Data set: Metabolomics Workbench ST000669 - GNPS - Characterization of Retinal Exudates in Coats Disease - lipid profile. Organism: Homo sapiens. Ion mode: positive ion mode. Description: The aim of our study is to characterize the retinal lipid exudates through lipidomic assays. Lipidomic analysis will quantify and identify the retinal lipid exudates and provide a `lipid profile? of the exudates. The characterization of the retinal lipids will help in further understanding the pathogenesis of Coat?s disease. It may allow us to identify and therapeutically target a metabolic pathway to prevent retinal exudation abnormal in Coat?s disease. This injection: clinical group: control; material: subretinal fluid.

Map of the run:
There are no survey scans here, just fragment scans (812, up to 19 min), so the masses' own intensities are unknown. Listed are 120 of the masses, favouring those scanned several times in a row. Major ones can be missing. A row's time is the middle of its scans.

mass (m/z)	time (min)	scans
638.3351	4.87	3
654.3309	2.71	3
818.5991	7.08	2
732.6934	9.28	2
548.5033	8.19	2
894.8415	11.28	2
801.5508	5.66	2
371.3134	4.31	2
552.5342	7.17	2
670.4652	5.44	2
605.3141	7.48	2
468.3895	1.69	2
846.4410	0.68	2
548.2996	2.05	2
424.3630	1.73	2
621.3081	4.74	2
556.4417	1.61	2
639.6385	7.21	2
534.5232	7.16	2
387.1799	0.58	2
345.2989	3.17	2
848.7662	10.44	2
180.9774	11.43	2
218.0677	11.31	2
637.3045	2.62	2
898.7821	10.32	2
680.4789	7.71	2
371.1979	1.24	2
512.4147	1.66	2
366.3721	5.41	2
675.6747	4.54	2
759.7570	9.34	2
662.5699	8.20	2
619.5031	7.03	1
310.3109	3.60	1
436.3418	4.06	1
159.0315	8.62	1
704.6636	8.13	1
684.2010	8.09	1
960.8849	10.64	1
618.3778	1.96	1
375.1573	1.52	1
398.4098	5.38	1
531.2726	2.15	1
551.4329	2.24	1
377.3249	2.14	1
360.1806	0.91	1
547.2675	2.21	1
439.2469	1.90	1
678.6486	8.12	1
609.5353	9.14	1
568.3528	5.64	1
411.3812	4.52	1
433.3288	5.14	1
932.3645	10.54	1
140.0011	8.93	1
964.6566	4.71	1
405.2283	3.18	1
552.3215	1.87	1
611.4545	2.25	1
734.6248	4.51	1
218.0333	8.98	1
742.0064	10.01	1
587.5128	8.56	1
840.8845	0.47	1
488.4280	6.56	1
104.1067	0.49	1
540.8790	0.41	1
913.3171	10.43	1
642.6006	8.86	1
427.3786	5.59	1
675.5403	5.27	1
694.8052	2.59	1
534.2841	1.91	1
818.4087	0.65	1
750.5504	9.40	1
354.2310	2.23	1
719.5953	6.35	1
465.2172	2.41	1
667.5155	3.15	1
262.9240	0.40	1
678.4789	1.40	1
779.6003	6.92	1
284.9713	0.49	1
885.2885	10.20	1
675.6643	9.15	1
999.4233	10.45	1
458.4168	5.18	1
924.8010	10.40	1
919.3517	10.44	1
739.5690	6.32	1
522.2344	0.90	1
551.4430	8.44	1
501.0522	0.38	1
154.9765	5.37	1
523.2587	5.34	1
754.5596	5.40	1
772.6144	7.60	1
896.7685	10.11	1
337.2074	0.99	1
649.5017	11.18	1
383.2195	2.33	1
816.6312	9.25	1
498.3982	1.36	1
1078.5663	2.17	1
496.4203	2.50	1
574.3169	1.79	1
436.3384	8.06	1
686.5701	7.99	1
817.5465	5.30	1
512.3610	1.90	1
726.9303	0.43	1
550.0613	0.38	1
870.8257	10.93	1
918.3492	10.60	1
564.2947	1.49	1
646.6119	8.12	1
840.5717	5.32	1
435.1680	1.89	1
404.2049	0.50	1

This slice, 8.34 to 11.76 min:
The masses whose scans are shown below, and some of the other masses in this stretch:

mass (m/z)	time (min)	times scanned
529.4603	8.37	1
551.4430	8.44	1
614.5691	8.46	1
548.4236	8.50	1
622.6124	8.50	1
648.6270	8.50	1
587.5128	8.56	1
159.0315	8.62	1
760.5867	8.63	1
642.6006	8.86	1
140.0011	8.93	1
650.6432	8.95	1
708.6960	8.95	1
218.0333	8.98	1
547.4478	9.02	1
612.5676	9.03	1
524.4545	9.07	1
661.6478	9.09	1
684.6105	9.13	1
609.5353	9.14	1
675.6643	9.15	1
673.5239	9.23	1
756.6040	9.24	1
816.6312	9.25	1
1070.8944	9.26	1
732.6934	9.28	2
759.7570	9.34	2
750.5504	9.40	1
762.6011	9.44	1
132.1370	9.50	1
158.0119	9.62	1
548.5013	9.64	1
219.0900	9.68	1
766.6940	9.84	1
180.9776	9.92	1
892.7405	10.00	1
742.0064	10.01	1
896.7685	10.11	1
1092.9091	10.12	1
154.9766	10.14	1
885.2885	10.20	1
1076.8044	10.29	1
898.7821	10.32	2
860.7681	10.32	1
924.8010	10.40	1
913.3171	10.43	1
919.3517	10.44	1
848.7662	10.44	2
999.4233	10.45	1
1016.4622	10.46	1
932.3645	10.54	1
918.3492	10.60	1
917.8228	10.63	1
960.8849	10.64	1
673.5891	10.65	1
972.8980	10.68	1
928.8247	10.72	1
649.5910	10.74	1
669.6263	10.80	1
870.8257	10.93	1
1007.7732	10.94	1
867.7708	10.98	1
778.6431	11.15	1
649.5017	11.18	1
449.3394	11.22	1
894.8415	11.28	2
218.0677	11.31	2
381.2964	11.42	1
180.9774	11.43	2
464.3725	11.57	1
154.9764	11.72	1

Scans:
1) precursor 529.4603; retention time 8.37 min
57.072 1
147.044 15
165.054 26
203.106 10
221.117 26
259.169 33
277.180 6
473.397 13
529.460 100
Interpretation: Tentatively CCCCCCCCCCCCCCCCCCOC(=O)C=Cc1cc(C(C)(C)C)c(O)c(C(C)(C)C)c1 or a related isomer (C35H60O3, [M+H]+). Estimated probability 0.69.
Peaks: 529.460 C35H61O3+ (precursor) | 473.397 C31H53O3+ (C4H8 lost) | 277.180 C17H25O3+ | 259.169 C17H23O2+ | 221.117 C13H17O3+ | 203.106 C13H15O2+ | 165.054 C9H9O3+ | 147.044 C9H7O2+

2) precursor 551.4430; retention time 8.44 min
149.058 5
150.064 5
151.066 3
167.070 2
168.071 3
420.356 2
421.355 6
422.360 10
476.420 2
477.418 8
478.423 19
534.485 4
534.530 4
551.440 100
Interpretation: Comes out with scan 1, and together they fit one molecule, C35H60O3, as [M+H]+ there and [M+Na]+ here. So this ion is probably C35H60NaO3+.

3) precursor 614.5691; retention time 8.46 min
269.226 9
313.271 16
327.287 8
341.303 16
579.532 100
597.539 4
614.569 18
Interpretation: Ion formula probably C37H76NO5+.
Peaks: 614.569 C37H76NO5+ (precursor) | 579.532 C37H71O4+ (H2O + NH3 lost) | 341.303 C21H41O3+ | 327.287 C20H39O3+ | 313.271 C19H37O3+ | 269.226 C20H29+

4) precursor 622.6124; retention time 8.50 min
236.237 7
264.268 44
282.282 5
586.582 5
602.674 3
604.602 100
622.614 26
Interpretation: Likely formula C40H79NO3 ([M+H]+, ion C40H80NO3+). Estimated probability 0.98.
Peaks: 622.614 C40H80NO3+ (precursor) | 604.602 C40H78NO2+ (H2O lost) | 264.268 C18H34N+ | 236.237 C16H30N+

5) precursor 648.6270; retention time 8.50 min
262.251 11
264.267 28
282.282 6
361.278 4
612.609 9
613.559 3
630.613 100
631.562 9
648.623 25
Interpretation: Likely formula C42H81NO3 ([M+H]+, ion C42H82NO3+). Estimated probability 0.99. Class: Sphingolipids.
Peaks: 648.623 C42H82NO3+ (precursor) | 630.613 C42H80NO2+ (H2O lost) | 612.609 C42H78NO+ (2 H2O lost) | 264.267 C18H34N+ | 262.251 C18H32N+

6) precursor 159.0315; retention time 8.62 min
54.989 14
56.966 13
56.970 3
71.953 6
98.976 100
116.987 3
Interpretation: Reads as inorganic or metal-containing ion. Estimated probability 0.80.

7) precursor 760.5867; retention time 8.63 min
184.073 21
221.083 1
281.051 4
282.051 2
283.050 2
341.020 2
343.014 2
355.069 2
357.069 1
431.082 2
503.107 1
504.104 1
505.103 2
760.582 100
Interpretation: Level 3: PC 34:1 | C42H82NO8P | [M+H]+.
Peaks: 760.582 C42H83NO8P+ (precursor) | 184.073 C5H15NO4P+

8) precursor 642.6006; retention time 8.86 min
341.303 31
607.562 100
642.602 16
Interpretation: Ion formula probably C39H80NO5+.
Peaks: 642.602 C39H80NO5+ (precursor) | 607.562 C39H75O4+ (H2O + NH3 lost) | 341.303 C21H41O3+

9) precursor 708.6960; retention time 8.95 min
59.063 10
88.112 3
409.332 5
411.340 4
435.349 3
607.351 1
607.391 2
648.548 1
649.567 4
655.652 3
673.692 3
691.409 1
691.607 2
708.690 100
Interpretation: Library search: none. No confident formula. Small ions: 88.112 C5H14N+.

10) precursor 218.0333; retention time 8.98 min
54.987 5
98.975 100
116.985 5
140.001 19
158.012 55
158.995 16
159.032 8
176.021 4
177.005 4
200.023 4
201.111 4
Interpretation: Probably not a sample metabolite as such: calcium adduct ion, CaC6H12NO5+. Estimated probability 0.62.

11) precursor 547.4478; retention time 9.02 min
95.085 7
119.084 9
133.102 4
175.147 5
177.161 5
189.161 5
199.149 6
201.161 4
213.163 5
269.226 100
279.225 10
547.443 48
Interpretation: Likely VAE 16:0, CCCCCCCCCCCCCCCC(=O)OCC=C(C)C=CC=C(C)C=CC1=C(C)CCCC1(C)C or a close isomer (C36H60O2, [M+Na]+). Estimated probability 0.78.
Peaks: 547.443 C36H60NaO2+ (precursor) | 269.226 C20H29+ | 213.163 C16H21+ | 199.149 C15H19+ | 175.147 C13H19+ | 119.084 C9H11+ | 95.085 C7H11+

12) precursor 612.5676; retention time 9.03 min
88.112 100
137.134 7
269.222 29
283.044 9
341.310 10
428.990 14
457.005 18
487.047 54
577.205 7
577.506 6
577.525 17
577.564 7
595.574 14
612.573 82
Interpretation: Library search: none. No confident formula. Small ions: 88.112 C5H14N+.

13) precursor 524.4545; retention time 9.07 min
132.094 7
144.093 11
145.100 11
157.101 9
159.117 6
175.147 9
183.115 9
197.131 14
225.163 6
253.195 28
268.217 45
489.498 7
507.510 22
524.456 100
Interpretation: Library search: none. No confident formula. Small ions: 159.117 C12H15+, 157.101 C12H13+, 145.100 C11H13+.

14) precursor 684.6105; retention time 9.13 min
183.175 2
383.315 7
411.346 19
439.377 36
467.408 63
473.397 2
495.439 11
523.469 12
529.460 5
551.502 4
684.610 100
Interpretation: Lipid: TG 38:0 (C41H78O6, [M+NH4]+).
Peaks: 684.610 C41H82NO6+ (precursor) | 551.502 C35H67O4+ | 523.469 C33H63O4+ | 495.439 C31H59O4+ | 467.408 C29H55O4+ | 439.377 C27H51O4+ | 411.346 C25H47O4+ | 383.315 C23H43O4+

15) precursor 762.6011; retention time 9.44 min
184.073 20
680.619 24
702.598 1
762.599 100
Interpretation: PC 34:0, C42H84NO8P, [M+H]+; phosphatidylcholine by its class-specific fragments.
Peaks: 762.599 C42H85NO8P+ (precursor) | 680.619 C42H82NO5+ (H3O3P lost) | 184.073 C5H15NO4P+

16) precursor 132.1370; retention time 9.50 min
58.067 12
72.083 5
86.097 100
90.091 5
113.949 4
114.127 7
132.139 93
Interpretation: Ion formula probably C7H18NO+. A better scan would help confirm this.

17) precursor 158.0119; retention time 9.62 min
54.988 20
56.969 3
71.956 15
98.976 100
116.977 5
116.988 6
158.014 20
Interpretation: Reads as inorganic or metal-containing ion. Estimated probability 0.80.

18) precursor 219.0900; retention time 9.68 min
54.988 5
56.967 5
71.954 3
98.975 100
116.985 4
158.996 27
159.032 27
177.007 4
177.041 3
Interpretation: Reads as metal adduct ion. Estimated probability 0.71.

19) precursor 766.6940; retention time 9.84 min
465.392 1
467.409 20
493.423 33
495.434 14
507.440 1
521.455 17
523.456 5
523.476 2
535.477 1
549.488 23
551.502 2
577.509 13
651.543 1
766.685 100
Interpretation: Composition C47H92NO6+; not identified further. Estimated probability 1.00. Class: Glycerolipids.
Peaks: 766.685 C47H92NO6+ (precursor) | 577.509 C36H67NO4+• | 551.502 C35H67O4+ | 549.488 C35H65O4+ | 521.455 C33H61O4+ | 493.423 C31H57O4+ | 467.409 C29H55O4+ | 465.392 C29H53O4+

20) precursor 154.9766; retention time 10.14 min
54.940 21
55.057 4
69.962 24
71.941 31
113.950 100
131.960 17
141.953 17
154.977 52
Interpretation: Reads as inorganic or metal-containing ion. Estimated probability 0.80.

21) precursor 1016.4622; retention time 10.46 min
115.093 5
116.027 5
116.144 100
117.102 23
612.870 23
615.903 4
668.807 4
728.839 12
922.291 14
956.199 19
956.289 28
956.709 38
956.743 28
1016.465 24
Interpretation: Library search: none. No confident formula. Small ions: 117.102 C5H13N2O+, 116.144 C7H18N+.

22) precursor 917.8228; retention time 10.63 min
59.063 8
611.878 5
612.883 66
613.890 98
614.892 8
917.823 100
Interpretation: Composition C57H109N2O6+; not identified further. This ion alone may not settle the call.

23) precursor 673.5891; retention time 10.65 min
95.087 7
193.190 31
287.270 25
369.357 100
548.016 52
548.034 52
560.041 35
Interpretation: Ion formula probably C47H77O2+.

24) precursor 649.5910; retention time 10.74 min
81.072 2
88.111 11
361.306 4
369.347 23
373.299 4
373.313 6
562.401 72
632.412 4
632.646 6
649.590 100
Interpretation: Composition C45H77O2+; not identified further. A better scan would help confirm this.

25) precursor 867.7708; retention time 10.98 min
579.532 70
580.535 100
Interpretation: Ion formula probably C55H104NaO5+. This ion alone may not settle the call.

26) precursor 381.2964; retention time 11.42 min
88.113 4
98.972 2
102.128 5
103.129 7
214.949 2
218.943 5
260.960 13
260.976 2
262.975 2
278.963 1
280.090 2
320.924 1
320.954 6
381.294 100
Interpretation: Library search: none. No confident formula. Small ions: 102.128 C6H16N+, 88.113 C5H14N+.

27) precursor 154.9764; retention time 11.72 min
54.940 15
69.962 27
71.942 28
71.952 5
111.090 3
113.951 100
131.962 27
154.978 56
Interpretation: Reads as inorganic or metal-containing ion. Estimated probability 0.80.

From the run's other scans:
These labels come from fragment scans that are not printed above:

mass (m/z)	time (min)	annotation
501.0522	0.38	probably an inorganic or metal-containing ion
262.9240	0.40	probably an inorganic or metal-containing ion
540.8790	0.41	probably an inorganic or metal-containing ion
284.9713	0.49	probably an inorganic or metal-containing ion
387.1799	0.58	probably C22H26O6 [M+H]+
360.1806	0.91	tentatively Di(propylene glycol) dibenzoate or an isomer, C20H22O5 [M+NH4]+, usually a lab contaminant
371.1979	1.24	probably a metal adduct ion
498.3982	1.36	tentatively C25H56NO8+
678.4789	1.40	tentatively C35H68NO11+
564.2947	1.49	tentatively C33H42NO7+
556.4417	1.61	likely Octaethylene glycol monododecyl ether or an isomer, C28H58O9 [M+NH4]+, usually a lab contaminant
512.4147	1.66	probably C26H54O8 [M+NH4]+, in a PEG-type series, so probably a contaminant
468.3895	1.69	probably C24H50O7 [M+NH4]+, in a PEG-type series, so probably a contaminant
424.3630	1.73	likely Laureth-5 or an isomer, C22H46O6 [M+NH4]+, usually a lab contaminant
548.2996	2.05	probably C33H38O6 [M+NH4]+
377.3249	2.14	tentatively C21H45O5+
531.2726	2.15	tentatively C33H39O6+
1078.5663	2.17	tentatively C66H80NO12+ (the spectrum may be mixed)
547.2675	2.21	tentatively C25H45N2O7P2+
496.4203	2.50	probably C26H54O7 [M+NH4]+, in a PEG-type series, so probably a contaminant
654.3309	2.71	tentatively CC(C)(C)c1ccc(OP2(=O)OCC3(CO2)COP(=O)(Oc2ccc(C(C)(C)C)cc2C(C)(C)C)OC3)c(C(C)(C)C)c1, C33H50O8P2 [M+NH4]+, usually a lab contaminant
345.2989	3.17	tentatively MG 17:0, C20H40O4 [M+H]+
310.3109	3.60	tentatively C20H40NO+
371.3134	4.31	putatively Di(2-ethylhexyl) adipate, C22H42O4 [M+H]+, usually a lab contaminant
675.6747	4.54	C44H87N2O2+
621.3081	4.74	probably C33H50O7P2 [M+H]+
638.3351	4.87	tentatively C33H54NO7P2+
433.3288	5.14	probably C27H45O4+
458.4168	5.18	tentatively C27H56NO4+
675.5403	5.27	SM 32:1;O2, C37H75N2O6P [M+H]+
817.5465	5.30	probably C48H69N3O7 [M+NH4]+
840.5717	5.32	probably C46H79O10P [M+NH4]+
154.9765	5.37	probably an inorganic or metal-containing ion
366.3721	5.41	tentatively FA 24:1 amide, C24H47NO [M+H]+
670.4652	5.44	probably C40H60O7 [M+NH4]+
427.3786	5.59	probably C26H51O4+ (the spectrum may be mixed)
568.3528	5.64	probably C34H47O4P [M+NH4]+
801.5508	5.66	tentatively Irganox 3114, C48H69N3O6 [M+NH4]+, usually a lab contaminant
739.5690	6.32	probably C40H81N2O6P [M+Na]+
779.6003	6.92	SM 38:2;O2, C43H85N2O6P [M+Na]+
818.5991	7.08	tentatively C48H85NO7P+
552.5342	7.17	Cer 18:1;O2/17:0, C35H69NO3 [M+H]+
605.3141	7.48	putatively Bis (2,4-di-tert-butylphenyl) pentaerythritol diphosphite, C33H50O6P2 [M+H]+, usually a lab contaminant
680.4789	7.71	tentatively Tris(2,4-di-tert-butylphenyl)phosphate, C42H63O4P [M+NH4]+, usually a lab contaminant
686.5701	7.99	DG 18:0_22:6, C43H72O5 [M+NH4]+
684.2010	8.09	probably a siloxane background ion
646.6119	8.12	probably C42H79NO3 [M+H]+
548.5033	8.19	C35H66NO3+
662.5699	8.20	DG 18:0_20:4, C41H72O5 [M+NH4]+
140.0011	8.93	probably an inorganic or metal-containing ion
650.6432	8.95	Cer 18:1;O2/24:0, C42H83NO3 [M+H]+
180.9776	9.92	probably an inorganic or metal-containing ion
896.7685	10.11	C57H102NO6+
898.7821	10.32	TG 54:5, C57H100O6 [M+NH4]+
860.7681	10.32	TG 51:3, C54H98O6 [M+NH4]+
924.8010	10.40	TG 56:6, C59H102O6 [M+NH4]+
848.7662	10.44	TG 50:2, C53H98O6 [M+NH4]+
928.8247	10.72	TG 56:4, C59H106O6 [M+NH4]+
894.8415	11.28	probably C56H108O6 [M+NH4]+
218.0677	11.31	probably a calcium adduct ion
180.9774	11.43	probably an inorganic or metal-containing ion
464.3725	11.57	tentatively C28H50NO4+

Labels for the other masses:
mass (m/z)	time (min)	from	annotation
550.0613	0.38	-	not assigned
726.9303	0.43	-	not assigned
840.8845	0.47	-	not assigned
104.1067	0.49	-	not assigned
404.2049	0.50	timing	probably [M+NH4]+ of the molecule that gives 387.1799 (C22H26O6)
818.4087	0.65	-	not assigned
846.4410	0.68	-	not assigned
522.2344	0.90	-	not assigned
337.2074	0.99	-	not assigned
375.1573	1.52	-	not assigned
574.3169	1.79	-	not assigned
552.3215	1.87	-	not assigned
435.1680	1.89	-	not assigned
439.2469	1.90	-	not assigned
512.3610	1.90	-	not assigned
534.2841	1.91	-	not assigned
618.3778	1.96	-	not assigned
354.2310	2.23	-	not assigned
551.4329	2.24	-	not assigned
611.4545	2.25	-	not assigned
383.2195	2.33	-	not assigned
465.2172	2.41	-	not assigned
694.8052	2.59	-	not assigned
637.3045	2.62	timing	probably [M+H]+ of the molecule that gives 654.3309 (C33H50O8P2), usually a lab contaminant
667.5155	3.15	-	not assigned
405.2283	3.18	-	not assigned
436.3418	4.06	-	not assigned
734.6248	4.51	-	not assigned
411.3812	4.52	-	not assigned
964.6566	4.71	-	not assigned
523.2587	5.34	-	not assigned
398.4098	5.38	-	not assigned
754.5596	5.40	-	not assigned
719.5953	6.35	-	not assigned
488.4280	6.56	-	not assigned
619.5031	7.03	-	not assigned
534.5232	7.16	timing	probably [M+H-H2O]+ of the molecule that gives 552.5342 (Cer 18:1;O2/17:0)
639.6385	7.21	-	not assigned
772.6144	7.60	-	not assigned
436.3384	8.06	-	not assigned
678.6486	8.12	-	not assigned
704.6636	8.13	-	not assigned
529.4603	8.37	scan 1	tentatively CCCCCCCCCCCCCCCCCCOC(=O)C=Cc1cc(C(C)(C)C)c(O)c(C(C)(C)C)c1 or an isomer, C35H60O3 [M+H]+, usually a lab contaminant
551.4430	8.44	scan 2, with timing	probably [M+Na]+ of the molecule that gives 529.4603 (C35H60O3), usually a lab contaminant
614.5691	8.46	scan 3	tentatively C37H76NO5+
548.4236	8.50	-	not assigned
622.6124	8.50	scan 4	probably C40H79NO3 [M+H]+
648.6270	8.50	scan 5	probably C42H81NO3 [M+H]+
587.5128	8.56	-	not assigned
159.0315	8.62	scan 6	probably an inorganic or metal-containing ion
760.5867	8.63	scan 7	PC 34:1, C42H82NO8P [M+H]+
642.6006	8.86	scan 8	tentatively C39H80NO5+
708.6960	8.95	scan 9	not assigned
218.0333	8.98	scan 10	probably a calcium adduct ion
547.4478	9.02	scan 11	likely VAE 16:0 or an isomer, C36H60O2 [M+Na]+
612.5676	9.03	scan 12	not assigned
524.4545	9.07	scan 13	not assigned
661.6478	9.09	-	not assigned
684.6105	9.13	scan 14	TG 38:0, C41H78O6 [M+NH4]+
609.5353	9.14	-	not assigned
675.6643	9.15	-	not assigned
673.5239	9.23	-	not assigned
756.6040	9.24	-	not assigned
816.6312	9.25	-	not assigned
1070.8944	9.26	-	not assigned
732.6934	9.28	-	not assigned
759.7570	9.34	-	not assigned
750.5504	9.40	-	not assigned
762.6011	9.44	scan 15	PC 34:0, C42H84NO8P [M+H]+
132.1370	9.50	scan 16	tentatively C7H18NO+
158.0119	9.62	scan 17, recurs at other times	probably an inorganic or metal-containing ion (perhaps background, or a peak's tail)
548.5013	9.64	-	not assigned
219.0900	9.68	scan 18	probably a metal adduct ion
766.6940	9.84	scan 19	C47H92NO6+
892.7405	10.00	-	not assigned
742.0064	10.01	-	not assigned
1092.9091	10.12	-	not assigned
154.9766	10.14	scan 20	probably an inorganic or metal-containing ion
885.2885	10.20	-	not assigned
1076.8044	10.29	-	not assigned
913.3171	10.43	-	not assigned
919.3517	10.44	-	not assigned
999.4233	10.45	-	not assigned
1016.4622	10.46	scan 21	not assigned
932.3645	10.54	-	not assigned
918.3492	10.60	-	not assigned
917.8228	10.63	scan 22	probably C57H109N2O6+
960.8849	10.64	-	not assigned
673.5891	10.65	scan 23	tentatively C47H77O2+
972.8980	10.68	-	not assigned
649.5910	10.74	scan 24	probably C45H77O2+
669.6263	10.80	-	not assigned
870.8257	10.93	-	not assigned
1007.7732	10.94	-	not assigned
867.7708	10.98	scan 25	tentatively C55H104NaO5+
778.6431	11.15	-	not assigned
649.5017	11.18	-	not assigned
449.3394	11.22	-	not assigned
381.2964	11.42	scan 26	not assigned
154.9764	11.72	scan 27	probably an inorganic or metal-containing ion

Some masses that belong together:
- At 0.58 min, 2 masses probably come from one molecule, C22H26O6: 387.1799 [M+H]+ and 404.2049 [M+NH4]+.
- At 2.71 min, 2 masses probably come from one molecule, tentatively CC(C)(C)c1ccc(OP2(=O)OCC3(CO2)COP(=O)(Oc2ccc(C(C)(C)C)cc2C(C)(C)C)OC3)c(C(C)(C)C)c1 (C33H50O8P2), usually a lab contaminant: 654.3309 [M+NH4]+ and 637.3045 [M+H]+.
- At 7.17 min, 2 masses probably come from one molecule, Cer 18:1;O2/17:0 (C35H69NO3): 552.5342 [M+H]+ and 534.5232 [M+H-H2O]+.
- At 8.37 min, 2 masses probably come from one molecule, tentatively CCCCCCCCCCCCCCCCCCOC(=O)C=Cc1cc(C(C)(C)C)c(O)c(C(C)(C)C)c1 or an isomer (C35H60O3), usually a lab contaminant: 529.4603 [M+H]+ and 551.4430 [M+Na]+.